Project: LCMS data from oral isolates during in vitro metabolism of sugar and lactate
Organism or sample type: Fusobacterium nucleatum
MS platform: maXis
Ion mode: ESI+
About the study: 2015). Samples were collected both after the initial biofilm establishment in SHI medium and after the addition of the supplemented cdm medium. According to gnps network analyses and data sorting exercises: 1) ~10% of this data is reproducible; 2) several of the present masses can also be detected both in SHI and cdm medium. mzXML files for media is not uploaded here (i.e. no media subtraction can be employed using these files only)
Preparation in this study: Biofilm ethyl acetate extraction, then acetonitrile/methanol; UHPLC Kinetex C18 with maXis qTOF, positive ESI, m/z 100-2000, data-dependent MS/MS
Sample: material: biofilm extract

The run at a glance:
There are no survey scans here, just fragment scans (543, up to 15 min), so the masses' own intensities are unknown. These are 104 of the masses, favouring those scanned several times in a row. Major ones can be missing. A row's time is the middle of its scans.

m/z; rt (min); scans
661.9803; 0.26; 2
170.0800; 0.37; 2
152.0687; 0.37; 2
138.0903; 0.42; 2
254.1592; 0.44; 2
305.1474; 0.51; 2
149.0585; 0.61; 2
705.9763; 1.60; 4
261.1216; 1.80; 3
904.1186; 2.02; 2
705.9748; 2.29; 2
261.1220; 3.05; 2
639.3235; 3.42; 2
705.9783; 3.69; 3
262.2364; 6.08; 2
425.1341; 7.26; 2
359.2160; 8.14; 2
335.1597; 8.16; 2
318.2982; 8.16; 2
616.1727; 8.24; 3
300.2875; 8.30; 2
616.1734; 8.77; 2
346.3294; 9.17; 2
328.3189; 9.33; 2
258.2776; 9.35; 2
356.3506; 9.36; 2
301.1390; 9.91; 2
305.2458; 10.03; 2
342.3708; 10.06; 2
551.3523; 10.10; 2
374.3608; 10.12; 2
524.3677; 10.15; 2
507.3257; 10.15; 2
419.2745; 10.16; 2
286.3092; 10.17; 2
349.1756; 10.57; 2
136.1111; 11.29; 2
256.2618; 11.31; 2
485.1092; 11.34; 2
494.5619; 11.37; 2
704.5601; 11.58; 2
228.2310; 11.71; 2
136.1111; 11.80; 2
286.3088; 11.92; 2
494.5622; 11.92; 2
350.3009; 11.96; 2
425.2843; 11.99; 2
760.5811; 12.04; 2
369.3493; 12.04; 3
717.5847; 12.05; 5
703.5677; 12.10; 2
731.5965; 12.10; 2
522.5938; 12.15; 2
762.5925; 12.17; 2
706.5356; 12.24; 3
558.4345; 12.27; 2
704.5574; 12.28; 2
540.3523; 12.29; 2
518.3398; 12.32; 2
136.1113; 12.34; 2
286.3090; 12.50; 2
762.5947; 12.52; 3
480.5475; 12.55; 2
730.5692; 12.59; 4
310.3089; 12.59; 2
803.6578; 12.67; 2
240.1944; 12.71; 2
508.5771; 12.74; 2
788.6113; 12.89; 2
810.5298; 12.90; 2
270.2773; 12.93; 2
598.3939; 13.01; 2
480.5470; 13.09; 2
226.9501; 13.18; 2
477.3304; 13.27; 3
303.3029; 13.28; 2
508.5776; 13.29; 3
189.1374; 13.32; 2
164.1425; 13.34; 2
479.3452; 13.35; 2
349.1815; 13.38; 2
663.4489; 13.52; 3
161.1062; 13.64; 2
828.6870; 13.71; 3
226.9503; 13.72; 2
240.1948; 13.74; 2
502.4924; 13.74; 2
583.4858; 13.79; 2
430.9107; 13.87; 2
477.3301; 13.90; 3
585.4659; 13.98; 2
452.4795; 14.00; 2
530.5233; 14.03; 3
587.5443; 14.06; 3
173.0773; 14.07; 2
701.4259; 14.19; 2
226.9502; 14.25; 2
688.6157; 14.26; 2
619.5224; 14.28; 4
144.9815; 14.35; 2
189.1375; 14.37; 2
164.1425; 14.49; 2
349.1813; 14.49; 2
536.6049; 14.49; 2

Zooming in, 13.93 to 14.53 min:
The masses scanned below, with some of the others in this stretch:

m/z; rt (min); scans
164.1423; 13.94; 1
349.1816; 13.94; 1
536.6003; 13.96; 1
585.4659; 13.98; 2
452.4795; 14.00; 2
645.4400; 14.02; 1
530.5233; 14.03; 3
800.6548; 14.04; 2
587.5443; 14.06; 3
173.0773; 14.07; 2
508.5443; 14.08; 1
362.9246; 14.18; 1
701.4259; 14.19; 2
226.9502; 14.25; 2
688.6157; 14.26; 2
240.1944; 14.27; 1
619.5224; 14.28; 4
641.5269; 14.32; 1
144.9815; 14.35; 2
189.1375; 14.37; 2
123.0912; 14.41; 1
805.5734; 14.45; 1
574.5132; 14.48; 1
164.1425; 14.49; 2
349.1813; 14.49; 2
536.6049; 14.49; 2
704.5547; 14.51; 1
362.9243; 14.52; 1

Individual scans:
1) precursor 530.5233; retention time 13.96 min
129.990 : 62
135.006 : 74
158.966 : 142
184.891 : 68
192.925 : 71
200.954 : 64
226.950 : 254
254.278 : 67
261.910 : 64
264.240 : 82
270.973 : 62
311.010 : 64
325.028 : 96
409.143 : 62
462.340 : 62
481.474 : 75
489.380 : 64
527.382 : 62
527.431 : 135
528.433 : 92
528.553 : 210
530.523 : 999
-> Tentative composition C34H69NNaO+. This ion alone may not settle the call.

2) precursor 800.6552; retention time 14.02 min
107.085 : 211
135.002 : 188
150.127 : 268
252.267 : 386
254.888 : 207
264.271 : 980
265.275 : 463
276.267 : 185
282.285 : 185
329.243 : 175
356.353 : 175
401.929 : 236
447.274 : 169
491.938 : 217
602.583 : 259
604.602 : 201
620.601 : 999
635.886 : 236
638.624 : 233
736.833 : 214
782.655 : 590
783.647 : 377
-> A weak lead: PC O-38:2, C46H90NO7P, [M+H]+.

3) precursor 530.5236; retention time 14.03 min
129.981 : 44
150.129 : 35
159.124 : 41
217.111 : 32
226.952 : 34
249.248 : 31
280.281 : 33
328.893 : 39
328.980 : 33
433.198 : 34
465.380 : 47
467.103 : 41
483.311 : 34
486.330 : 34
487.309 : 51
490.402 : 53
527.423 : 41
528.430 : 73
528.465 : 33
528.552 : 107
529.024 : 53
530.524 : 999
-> Tentative composition C34H69NNaO+. This ion alone may not settle the call.

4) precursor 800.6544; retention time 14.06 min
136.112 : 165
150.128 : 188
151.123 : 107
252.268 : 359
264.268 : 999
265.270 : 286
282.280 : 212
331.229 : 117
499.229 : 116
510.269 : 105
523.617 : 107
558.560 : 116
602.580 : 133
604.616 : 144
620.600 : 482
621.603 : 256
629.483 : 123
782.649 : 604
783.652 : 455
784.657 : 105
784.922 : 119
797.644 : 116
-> A weak lead: PC O-38:2, C46H90NO7P, [M+H]+.

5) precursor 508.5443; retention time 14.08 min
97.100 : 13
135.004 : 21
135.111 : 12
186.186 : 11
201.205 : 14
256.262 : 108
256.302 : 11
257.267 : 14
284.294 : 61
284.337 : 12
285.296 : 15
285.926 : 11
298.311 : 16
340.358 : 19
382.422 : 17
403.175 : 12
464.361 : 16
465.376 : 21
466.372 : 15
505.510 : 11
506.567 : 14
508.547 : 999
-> Likely formula C34H69NO ([M+H]+, ion C34H70NO+).
Possible structures for C34H69NO [M+H]+ (probability):
- N-octadecylhexadecanamide, CCCCCCCCCCCCCCCCCCNC(=O)CCCCCCCCCCCCCCC 0.43
- N-hexadecyloctadecanamide, CCCCCCCCCCCCCCCCCC(=O)NCCCCCCCCCCCCCCCC 0.10
- not listed 0.47

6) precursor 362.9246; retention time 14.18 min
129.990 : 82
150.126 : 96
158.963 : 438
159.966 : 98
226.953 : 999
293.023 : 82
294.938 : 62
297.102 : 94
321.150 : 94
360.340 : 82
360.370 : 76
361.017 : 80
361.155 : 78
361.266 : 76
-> Reads as salt cluster ion.

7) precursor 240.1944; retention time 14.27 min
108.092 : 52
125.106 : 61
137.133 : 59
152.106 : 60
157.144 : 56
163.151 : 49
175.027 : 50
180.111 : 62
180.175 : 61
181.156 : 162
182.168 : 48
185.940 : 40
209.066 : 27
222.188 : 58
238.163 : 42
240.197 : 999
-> Tentative composition C14H26NO2+. A better scan would help confirm this.

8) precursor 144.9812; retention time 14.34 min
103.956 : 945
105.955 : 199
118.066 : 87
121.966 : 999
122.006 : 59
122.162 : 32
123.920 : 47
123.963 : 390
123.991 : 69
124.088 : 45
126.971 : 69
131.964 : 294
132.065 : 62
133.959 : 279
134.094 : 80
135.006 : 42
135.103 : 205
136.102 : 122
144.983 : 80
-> Reads as inorganic or metal-containing ion.

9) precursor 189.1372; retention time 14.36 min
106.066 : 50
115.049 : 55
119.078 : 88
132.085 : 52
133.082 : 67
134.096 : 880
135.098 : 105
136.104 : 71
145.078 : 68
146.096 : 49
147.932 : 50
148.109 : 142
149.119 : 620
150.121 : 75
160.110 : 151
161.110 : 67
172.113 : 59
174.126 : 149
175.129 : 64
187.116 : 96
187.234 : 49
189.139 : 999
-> The ion is C12H17N2+. A better scan would help confirm this.

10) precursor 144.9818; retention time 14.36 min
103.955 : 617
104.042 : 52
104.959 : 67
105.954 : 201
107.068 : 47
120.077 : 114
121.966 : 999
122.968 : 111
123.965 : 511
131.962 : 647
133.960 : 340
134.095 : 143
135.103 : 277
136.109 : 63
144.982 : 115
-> Reads as inorganic or metal-containing ion.

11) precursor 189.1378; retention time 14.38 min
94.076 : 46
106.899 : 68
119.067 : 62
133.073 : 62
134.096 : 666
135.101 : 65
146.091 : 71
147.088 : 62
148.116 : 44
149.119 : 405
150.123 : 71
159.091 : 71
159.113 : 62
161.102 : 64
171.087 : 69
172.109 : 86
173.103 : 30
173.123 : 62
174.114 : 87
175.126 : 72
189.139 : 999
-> Likely formula C12H16N2 ([M+H]+, ion C12H17N2+). A better scan would help confirm this.
Possible structures for C12H16N2 [M+H]+ (probability):
- 2-(N,2,4,6-tetramethylanilino)acetonitrile, Cc1cc(C)c(N(C)CC#N)c(C)c1 0.27
- not listed 0.73

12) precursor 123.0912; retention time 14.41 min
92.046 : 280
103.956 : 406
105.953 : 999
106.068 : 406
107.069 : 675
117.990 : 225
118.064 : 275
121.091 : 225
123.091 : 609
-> The ion is C7H11N2+. A better scan would help confirm this.

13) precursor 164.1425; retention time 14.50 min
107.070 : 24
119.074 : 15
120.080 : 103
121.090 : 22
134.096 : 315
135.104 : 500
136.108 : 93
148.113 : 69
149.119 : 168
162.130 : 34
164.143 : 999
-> Likely formula C11H17N ([M+H]+, ion C11H18N+). Likely class: Pyridines and derivatives.

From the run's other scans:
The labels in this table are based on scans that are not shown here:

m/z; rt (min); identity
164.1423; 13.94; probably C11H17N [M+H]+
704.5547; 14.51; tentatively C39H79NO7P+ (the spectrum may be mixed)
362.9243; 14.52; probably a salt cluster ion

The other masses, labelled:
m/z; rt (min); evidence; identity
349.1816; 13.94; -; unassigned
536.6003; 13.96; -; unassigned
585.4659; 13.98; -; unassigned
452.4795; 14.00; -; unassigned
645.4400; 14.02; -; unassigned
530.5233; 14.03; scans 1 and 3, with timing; probably [M+Na]+ of the molecule that gives 508.5443 (C34H69NO)
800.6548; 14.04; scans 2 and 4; tentatively PC O-38:2, C46H90NO7P [M+H]+
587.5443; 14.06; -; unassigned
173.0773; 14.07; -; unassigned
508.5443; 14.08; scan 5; probably C34H69NO [M+H]+
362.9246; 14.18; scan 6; probably a salt cluster ion
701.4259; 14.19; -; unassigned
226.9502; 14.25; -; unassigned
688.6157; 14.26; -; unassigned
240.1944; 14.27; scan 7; tentatively C14H26NO2+
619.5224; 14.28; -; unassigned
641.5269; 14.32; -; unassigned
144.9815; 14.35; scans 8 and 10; probably an inorganic or metal-containing ion
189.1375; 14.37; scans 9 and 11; probably C12H16N2 [M+H]+
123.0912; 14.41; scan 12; probably C7H11N2+
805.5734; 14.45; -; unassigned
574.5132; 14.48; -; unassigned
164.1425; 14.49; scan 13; probably C11H17N [M+H]+
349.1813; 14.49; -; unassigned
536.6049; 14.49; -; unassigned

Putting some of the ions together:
- At 14.08 min, 2 masses probably come from one molecule, C34H69NO: 508.5443 [M+H]+ and 530.5233 [M+Na]+.